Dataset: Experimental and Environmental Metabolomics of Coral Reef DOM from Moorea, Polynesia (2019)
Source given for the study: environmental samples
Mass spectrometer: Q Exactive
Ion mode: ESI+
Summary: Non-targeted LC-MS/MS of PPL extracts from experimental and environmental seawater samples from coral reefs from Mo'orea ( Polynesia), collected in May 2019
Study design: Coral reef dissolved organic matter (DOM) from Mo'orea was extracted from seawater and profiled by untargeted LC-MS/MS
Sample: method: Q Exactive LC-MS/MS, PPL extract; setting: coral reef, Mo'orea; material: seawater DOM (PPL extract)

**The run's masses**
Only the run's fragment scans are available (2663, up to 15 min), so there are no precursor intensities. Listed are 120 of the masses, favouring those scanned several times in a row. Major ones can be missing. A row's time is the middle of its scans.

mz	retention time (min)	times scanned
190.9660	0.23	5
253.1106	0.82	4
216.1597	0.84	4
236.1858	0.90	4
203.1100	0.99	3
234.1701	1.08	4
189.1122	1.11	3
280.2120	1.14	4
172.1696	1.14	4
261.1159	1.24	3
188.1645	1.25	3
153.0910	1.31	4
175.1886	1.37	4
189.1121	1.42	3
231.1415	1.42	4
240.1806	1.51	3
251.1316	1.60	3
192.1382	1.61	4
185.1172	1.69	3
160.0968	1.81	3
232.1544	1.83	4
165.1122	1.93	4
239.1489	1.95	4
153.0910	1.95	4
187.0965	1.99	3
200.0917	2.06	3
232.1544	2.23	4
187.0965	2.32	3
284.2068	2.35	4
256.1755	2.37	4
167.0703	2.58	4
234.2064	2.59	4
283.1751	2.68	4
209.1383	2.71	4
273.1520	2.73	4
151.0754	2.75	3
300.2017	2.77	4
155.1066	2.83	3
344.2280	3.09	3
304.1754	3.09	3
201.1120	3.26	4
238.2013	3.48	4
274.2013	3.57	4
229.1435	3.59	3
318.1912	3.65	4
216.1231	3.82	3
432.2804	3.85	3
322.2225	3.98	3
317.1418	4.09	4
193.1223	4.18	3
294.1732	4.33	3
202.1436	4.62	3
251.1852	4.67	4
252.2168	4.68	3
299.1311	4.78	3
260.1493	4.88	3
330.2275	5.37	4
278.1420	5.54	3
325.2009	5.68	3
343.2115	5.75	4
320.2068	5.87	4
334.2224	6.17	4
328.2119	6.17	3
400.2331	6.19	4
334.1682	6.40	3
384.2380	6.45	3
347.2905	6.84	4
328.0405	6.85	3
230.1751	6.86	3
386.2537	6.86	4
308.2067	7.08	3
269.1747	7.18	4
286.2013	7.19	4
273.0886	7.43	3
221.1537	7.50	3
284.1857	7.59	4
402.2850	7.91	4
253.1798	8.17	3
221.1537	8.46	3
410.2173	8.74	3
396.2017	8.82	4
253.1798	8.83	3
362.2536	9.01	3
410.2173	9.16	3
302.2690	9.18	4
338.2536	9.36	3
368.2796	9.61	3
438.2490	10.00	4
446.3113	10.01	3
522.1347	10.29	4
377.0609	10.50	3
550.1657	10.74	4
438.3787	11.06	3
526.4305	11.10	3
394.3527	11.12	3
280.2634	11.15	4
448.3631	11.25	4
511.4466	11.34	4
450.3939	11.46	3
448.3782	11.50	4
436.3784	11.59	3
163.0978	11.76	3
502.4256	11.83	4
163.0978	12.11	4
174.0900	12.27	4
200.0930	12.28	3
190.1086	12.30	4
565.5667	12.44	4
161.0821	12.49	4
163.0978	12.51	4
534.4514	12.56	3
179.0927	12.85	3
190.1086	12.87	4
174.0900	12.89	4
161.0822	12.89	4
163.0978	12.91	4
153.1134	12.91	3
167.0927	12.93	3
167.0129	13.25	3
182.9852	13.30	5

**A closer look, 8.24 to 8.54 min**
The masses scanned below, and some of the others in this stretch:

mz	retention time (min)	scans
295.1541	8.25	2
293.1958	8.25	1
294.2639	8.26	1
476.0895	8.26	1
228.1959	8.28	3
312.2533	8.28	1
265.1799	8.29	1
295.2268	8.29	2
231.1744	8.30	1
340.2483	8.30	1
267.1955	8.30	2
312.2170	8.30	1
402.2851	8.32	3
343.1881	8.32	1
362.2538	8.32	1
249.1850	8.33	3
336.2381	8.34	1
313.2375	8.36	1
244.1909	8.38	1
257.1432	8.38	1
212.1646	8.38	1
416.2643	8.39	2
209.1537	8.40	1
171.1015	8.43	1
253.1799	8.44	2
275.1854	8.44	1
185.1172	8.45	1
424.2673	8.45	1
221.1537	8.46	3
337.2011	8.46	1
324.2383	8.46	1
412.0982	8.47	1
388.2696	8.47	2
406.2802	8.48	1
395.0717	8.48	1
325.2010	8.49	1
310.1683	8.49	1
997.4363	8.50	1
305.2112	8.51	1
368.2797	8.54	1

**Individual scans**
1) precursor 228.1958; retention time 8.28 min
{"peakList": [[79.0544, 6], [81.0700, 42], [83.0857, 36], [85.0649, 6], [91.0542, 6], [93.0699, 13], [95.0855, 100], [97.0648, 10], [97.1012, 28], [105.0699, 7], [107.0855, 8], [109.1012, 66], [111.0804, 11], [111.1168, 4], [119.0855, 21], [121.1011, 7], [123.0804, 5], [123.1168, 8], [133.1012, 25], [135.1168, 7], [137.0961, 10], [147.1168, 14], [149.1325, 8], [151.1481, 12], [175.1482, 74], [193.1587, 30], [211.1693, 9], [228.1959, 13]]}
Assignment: The ion is C13H26NO2+. Estimated probability 1.00. Class: Fatty Acyls.
Fragment ions: 228.1959 C13H26NO2+ (precursor) | 211.1693 C13H23O2+ | 193.1587 C13H21O+ | 175.1482 C13H19+ | 151.1481 C11H19+ | 149.1325 C11H17+ | 147.1168 C11H15+ | 135.1168 C10H15+ | 123.1168 C9H15+ | 119.0855 C9H11+ | 111.1168 C8H15+ | 111.0804 C7H11O+ | 109.1012 C8H13+ | 107.0855 C8H11+ | 105.0699 C8H9+ | 97.1012 C7H13+ | 97.0648 C6H9O+ | 95.0855 C7H11+ | 93.0699 C7H9+ | 91.0542 C7H7+ | 85.0649 C5H9O+ | 83.0857 C6H11+ | 81.0700 C6H9+ | 79.0544 C6H7+

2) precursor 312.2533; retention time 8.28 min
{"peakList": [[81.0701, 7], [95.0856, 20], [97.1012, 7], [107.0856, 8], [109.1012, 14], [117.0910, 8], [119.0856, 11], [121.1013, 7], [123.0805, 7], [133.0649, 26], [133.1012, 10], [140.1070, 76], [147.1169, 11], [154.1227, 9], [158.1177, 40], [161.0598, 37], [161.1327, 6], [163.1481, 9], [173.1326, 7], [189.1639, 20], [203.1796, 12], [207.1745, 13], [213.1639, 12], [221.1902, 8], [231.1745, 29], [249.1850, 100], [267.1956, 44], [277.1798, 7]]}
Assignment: The ion is C18H34NO3+. Estimated probability 0.99.
Fragment ions: 267.1956 C16H27O3+ | 249.1850 C16H25O2+ | 231.1745 C16H23O+ | 221.1902 C15H25O+ | 213.1639 C16H21+ | 207.1745 C14H23O+ | 203.1796 C15H23+ | 163.1481 C12H19+ | 161.1327 C12H17+ | 158.1177 C8H16NO2+ | 154.1227 C9H16NO+ | 147.1169 C11H15+ | 133.0649 C9H9O+ | 119.0856 C9H11+ | 117.0910 C6H13O2+ | 109.1012 C8H13+ | 107.0856 C8H11+ | 97.1012 C7H13+ | 95.0856 C7H11+ | 81.0701 C6H9+

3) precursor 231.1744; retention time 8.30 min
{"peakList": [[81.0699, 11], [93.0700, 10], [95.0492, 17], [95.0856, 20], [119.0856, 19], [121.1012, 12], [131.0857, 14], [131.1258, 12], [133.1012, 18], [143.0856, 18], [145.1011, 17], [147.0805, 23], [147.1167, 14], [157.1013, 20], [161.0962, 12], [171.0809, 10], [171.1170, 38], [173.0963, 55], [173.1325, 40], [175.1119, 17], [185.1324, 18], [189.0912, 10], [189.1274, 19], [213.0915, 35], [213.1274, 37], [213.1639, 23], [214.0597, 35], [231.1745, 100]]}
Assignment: The ion is C16H23O+. Estimated probability 0.99.
Fragment ions: 231.1745 C16H23O+ (precursor) | 213.1639 C16H21+ | 189.1274 C13H17O+ | 185.1324 C14H17+ | 175.1119 C12H15O+ | 173.1325 C13H17+ | 173.0963 C12H13O+ | 171.1170 C13H15+ | 161.0962 C11H13O+ | 157.1013 C12H13+ | 147.1167 C11H15+ | 147.0805 C10H11O+ | 145.1011 C11H13+ | 143.0856 C11H11+ | 131.0857 C10H11+ | 119.0856 C9H11+ | 95.0856 C7H11+ | 95.0492 C6H7O+ | 93.0700 C7H9+ | 81.0699 C6H9+

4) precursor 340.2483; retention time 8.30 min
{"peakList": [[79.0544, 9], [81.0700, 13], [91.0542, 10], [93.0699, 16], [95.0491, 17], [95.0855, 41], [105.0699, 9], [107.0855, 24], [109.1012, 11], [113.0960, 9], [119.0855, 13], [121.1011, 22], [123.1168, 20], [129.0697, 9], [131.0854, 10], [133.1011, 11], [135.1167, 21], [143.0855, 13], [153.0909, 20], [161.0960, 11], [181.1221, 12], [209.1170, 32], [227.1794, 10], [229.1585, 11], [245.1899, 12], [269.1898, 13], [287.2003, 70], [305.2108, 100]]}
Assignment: The ion is C19H34NO4+. Estimated probability 1.00.
Fragment ions: 305.2108 C19H29O3+ | 287.2003 C19H27O2+ | 269.1898 C19H25O+ | 245.1899 C17H25O+ | 229.1585 C16H21O+ | 227.1794 C17H23+ | 209.1170 C12H17O3+ | 181.1221 C11H17O2+ | 161.0960 C11H13O+ | 153.0909 C9H13O2+ | 143.0855 C11H11+ | 135.1167 C10H15+ | 131.0854 C10H11+ | 129.0697 C10H9+ | 123.1168 C9H15+ | 119.0855 C9H11+ | 113.0960 C7H13O+ | 109.1012 C8H13+ | 107.0855 C8H11+ | 105.0699 C8H9+ | 95.0855 C7H11+ | 95.0491 C6H7O+ | 93.0699 C7H9+ | 91.0542 C7H7+ | 81.0700 C6H9+ | 79.0544 C6H7+

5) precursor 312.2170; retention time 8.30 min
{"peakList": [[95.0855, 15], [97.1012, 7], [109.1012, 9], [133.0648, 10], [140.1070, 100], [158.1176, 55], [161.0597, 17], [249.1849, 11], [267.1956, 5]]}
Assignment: Ion C17H30NO4+, likely [M+H]+ of C17H29NO4; structure open. Estimated probability 0.80.
Fragment ions: 267.1956 C16H27O3+ | 249.1849 C16H25O2+ | 161.0597 C10H9O2+ | 158.1176 C8H16NO2+ | 140.1070 C8H14NO+ | 133.0648 C9H9O+ | 109.1012 C8H13+ | 97.1012 C7H13+ | 95.0855 C7H11+

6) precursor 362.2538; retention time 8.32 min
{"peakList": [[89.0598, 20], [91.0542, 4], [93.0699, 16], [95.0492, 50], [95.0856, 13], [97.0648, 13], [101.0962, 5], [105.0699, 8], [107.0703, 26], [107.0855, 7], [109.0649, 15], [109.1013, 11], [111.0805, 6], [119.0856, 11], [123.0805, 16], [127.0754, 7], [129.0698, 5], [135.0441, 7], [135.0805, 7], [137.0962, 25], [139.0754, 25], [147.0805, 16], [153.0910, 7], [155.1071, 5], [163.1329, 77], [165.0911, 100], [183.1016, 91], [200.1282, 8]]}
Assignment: Ion C18H36NO6+, likely [M+NH4]+ of C18H32O6; structure open. Estimated probability 0.95.
Fragment ions: 200.1282 C10H18NO3+ | 183.1016 C10H15O3+ | 165.0911 C10H13O2+ | 163.1329 C8H19O3+ | 155.1071 C9H15O2+ | 153.0910 C9H13O2+ | 147.0805 C10H11O+ | 139.0754 C8H11O2+ | 137.0962 C9H13O+ | 135.0805 C9H11O+ | 135.0441 C8H7O2+ | 129.0698 C10H9+ | 127.0754 C7H11O2+ | 119.0856 C9H11+ | 111.0805 C7H11O+ | 109.1013 C8H13+ | 109.0649 C7H9O+ | 107.0855 C8H11+ | 107.0703 C4H11O3+ | 105.0699 C8H9+ | 101.0962 C6H13O+ | 97.0648 C6H9O+ | 95.0856 C7H11+ | 95.0492 C6H7O+ | 93.0699 C7H9+ | 91.0542 C7H7+ | 89.0598 C4H9O2+

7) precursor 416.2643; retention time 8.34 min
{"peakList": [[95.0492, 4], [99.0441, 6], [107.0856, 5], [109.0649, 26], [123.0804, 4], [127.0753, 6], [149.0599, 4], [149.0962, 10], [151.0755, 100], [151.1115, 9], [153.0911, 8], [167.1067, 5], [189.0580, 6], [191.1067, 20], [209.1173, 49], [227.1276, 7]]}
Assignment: Ion C21H38NO7+, likely [M+NH4]+ of C21H34O7; structure open. Estimated probability 0.97.
Fragment ions: 227.1276 C12H19O4+ | 209.1173 C12H17O3+ | 191.1067 C12H15O2+ | 167.1067 C10H15O2+ | 153.0911 C9H13O2+ | 151.1115 C10H15O+ | 151.0755 C9H11O2+ | 149.0962 C10H13O+ | 149.0599 C9H9O2+ | 127.0753 C7H11O2+ | 109.0649 C7H9O+ | 107.0856 C8H11+ | 99.0441 C5H7O2+ | 95.0492 C6H7O+

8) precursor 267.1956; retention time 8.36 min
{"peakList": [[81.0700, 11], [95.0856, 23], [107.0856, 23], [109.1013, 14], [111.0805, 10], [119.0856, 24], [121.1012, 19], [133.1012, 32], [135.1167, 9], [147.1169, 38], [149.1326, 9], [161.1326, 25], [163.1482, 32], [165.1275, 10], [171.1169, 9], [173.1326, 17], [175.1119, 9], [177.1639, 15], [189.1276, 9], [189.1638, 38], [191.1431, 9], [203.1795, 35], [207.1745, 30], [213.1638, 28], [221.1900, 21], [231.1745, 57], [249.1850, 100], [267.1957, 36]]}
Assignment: Level 3: related to the [M+H-H2O]+ ion of 12,15-dihydroxy-7-methyl-8-oxabicyclo[11.3.0]hexadeca-2,10-dien-9-one, CC1CCCC=CC2CC(O)CC2C(O)C=CC(=O)O1, with +H4 (+4.0313 Da). That gives C16H27O3+. Treat the relationship as a lead only.
Fragment ions: 267.1957 C16H27O3+ (precursor) | 249.1850 C16H25O2+ | 231.1745 C16H23O+ | 221.1900 C15H25O+ | 213.1638 C16H21+ | 207.1745 C14H23O+ | 203.1795 C15H23+ | 189.1638 C14H21+ | 177.1639 C13H21+ | 173.1326 C13H17+ | 171.1169 C13H15+ | 163.1482 C12H19+ | 161.1326 C12H17+ | 149.1326 C11H17+ | 147.1169 C11H15+ | 135.1167 C10H15+ | 119.0856 C9H11+ | 111.0805 C7H11O+ | 109.1013 C8H13+ | 107.0856 C8H11+ | 95.0856 C7H11+ | 81.0700 C6H9+

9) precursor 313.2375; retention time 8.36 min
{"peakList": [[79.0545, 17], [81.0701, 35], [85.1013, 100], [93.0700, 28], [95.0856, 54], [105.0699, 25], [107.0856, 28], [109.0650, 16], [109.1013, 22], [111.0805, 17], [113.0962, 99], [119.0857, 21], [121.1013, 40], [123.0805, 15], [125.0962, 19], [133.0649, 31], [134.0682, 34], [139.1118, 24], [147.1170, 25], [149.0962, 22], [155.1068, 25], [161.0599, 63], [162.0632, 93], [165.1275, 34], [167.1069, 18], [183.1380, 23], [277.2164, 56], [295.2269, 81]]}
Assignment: The ion is C18H33O4+. Estimated probability 0.97.
Fragment ions: 295.2269 C18H31O3+ | 277.2164 C18H29O2+ | 183.1380 C11H19O2+ | 167.1069 C10H15O2+ | 165.1275 C11H17O+ | 155.1068 C9H15O2+ | 149.0962 C10H13O+ | 147.1170 C11H15+ | 139.1118 C9H15O+ | 133.0649 C9H9O+ | 125.0962 C8H13O+ | 119.0857 C9H11+ | 113.0962 C7H13O+ | 111.0805 C7H11O+ | 109.1013 C8H13+ | 109.0650 C7H9O+ | 107.0856 C8H11+ | 105.0699 C8H9+ | 95.0856 C7H11+ | 93.0700 C7H9+ | 85.1013 C6H13+ | 81.0701 C6H9+ | 79.0545 C6H7+

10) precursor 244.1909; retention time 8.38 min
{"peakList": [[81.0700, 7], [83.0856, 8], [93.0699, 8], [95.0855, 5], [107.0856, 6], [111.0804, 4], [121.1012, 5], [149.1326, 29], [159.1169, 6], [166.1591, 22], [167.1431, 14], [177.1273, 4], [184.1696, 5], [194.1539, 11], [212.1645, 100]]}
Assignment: Ion C13H26NO3+, likely [M+H]+ of C13H25NO3; structure open. Estimated probability 1.00. Class: Fatty Acyls.
Fragment ions: 212.1645 C12H22NO2+ | 194.1539 C12H20NO+ | 184.1696 C11H22NO+ | 177.1273 C12H17O+ | 167.1431 C11H19O+ | 166.1591 C11H20N+ | 159.1169 C12H15+ | 149.1326 C11H17+ | 111.0804 C7H11O+ | 107.0856 C8H11+ | 95.0855 C7H11+ | 93.0699 C7H9+ | 83.0856 C6H11+ | 81.0700 C6H9+

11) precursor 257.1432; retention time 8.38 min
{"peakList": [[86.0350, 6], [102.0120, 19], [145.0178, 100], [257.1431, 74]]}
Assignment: Ion C11H21N4OS+, likely [M+H]+ of C11H20N4OS; structure open. Estimated probability 0.99.

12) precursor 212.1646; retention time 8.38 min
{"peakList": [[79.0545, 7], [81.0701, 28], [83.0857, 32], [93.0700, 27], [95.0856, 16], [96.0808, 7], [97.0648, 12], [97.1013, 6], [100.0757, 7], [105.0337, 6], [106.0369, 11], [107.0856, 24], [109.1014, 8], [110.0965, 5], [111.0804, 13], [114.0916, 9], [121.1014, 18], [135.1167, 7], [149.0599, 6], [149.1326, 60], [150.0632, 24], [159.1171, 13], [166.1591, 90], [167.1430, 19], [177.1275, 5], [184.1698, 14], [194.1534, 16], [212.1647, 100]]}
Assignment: The ion is C12H22NO2+. Estimated probability 1.00.
Fragment ions: 212.1647 C12H22NO2+ (precursor) | 194.1534 C12H20NO+ | 184.1698 C11H22NO+ | 177.1275 C12H17O+ | 167.1430 C11H19O+ | 166.1591 C11H20N+ | 159.1171 C12H15+ | 149.1326 C11H17+ | 135.1167 C10H15+ | 114.0916 C6H12NO+ | 111.0804 C7H11O+ | 110.0965 C7H12N+ | 109.1014 C8H13+ | 107.0856 C8H11+ | 105.0337 C7H5O+ | 100.0757 C5H10NO+ | 97.1013 C7H13+ | 97.0648 C6H9O+ | 96.0808 C6H10N+ | 95.0856 C7H11+ | 93.0700 C7H9+ | 83.0857 C6H11+ | 81.0701 C6H9+ | 79.0545 C6H7+

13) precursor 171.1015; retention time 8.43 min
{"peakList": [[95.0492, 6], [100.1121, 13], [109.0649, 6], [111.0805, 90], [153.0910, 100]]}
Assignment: The ion is C9H15O3+. Estimated probability 1.00.
Fragment ions: 153.0910 C9H13O2+ | 111.0805 C7H11O+ | 109.0649 C7H9O+ | 95.0492 C6H7O+

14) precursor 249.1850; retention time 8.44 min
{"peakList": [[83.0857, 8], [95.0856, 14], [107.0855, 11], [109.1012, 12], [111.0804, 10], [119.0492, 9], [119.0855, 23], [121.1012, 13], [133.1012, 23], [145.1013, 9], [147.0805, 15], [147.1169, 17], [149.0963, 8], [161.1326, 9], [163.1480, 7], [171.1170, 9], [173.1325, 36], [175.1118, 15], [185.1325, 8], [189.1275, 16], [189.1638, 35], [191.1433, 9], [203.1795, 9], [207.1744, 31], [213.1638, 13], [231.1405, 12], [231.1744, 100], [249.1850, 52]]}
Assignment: The ion is C16H25O2+. Estimated probability 1.00.
Fragment ions: 249.1850 C16H25O2+ (precursor) | 231.1744 C16H23O+ | 213.1638 C16H21+ | 207.1744 C14H23O+ | 203.1795 C15H23+ | 191.1433 C13H19O+ | 189.1638 C14H21+ | 189.1275 C13H17O+ | 185.1325 C14H17+ | 175.1118 C12H15O+ | 173.1325 C13H17+ | 171.1170 C13H15+ | 163.1480 C12H19+ | 161.1326 C12H17+ | 149.0963 C10H13O+ | 147.1169 C11H15+ | 147.0805 C10H11O+ | 145.1013 C11H13+ | 119.0855 C9H11+ | 119.0492 C8H7O+ | 111.0804 C7H11O+ | 109.1012 C8H13+ | 107.0855 C8H11+ | 95.0856 C7H11+ | 83.0857 C6H11+

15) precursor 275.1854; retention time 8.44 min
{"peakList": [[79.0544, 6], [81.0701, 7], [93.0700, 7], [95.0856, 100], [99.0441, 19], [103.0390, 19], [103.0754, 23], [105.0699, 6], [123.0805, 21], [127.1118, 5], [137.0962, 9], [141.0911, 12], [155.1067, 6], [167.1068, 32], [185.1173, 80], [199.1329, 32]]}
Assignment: The ion is C14H27O5+. Estimated probability 0.99.
Fragment ions: 199.1329 C11H19O3+ | 185.1173 C10H17O3+ | 155.1067 C9H15O2+ | 141.0911 C8H13O2+ | 137.0962 C9H13O+ | 127.1118 C8H15O+ | 105.0699 C8H9+ | 103.0754 C5H11O2+ | 103.0390 C4H7O3+ | 99.0441 C5H7O2+ | 95.0856 C7H11+ | 93.0700 C7H9+ | 81.0701 C6H9+ | 79.0544 C6H7+

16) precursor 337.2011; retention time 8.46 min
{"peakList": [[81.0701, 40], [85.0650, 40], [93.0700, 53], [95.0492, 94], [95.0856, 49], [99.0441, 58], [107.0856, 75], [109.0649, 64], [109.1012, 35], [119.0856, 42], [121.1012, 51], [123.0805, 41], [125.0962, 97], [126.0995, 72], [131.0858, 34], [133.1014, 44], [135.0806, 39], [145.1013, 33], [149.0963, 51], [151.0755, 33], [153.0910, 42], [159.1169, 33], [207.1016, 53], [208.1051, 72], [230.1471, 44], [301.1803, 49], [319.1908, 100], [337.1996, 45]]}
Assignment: The ion is C19H29O5+. Estimated probability 0.99.
Fragment ions: 337.1996 C19H29O5+ (precursor) | 319.1908 C19H27O4+ | 301.1803 C19H25O3+ | 207.1016 C12H15O3+ | 159.1169 C12H15+ | 153.0910 C9H13O2+ | 151.0755 C9H11O2+ | 149.0963 C10H13O+ | 145.1013 C11H13+ | 135.0806 C9H11O+ | 131.0858 C10H11+ | 125.0962 C8H13O+ | 119.0856 C9H11+ | 109.1012 C8H13+ | 109.0649 C7H9O+ | 107.0856 C8H11+ | 99.0441 C5H7O2+ | 95.0856 C7H11+ | 95.0492 C6H7O+ | 93.0700 C7H9+ | 85.0650 C5H9O+ | 81.0701 C6H9+

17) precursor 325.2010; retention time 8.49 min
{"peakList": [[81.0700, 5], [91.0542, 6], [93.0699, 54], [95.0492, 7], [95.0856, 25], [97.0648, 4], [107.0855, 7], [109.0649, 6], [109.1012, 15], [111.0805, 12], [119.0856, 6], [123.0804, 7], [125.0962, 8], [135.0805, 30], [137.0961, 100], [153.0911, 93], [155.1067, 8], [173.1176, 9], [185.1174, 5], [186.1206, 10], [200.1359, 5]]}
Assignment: The ion is C18H29O5+. Estimated probability 1.00.
Fragment ions: 185.1174 C10H17O3+ | 173.1176 C9H17O3+ | 155.1067 C9H15O2+ | 153.0911 C9H13O2+ | 137.0961 C9H13O+ | 135.0805 C9H11O+ | 125.0962 C8H13O+ | 119.0856 C9H11+ | 111.0805 C7H11O+ | 109.1012 C8H13+ | 109.0649 C7H9O+ | 107.0855 C8H11+ | 97.0648 C6H9O+ | 95.0856 C7H11+ | 95.0492 C6H7O+ | 93.0699 C7H9+ | 91.0542 C7H7+ | 81.0700 C6H9+

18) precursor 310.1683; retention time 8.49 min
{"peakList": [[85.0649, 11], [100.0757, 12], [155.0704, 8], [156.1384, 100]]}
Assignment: Ion C13H28NO5S+; neutral C13H27NO5S, RDBE 1; structure open.
Fragment ions: 156.1384 C9H18NO+ | 155.0704 C8H11O3+ | 100.0757 C5H10NO+ | 85.0649 C5H9O+

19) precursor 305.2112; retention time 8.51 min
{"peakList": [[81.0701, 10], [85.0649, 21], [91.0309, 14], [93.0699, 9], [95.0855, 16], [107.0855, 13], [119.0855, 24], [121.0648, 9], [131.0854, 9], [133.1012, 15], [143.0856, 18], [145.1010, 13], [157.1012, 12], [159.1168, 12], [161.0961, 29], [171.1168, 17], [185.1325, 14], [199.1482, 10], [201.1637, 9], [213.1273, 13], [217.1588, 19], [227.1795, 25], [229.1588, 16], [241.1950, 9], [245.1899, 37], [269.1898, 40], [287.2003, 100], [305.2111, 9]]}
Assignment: The ion is C19H29O3+. Estimated probability 1.00.
Fragment ions: 305.2111 C19H29O3+ (precursor) | 287.2003 C19H27O2+ | 269.1898 C19H25O+ | 245.1899 C17H25O+ | 241.1950 C18H25+ | 229.1588 C16H21O+ | 227.1795 C17H23+ | 217.1588 C15H21O+ | 201.1637 C15H21+ | 199.1482 C15H19+ | 185.1325 C14H17+ | 171.1168 C13H15+ | 161.0961 C11H13O+ | 159.1168 C12H15+ | 157.1012 C12H13+ | 145.1010 C11H13+ | 143.0856 C11H11+ | 131.0854 C10H11+ | 121.0648 C8H9O+ | 119.0855 C9H11+ | 107.0855 C8H11+ | 95.0855 C7H11+ | 93.0699 C7H9+ | 85.0649 C5H9O+ | 81.0701 C6H9+

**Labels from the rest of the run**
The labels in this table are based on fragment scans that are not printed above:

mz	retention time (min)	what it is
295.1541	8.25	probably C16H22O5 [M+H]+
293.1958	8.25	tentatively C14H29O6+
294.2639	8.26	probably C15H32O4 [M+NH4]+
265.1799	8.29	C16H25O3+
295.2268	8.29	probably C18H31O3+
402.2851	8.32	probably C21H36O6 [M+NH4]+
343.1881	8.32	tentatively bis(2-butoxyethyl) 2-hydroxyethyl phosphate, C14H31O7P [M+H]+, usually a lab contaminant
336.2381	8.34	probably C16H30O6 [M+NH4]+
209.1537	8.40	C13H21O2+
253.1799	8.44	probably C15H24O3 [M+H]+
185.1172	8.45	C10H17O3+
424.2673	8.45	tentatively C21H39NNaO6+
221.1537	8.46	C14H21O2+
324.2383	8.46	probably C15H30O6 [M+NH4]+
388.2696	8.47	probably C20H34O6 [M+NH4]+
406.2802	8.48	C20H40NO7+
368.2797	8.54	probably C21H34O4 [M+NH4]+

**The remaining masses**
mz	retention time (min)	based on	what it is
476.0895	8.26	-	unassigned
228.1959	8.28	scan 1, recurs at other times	C13H26NO2+ (perhaps background, or a peak's tail)
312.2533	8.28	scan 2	C18H34NO3+
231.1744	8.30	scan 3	C16H23O+
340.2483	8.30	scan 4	C19H34NO4+
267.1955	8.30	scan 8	C16H27O3+
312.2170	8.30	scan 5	probably C17H29NO4 [M+H]+
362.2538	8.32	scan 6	probably C18H32O6 [M+NH4]+
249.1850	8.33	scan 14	C16H25O2+
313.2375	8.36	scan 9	C18H33O4+
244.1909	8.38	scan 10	probably C13H25NO3 [M+H]+
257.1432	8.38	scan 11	probably C11H20N4OS [M+H]+
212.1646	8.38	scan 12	C12H22NO2+
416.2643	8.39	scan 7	probably C21H34O7 [M+NH4]+
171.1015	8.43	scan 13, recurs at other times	C9H15O3+ (perhaps background, or a peak's tail)
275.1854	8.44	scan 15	C14H27O5+
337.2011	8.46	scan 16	C19H29O5+
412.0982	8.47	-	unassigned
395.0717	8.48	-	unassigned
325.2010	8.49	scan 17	C18H29O5+
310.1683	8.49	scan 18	C13H28NO5S+
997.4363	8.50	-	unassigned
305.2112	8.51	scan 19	C19H29O3+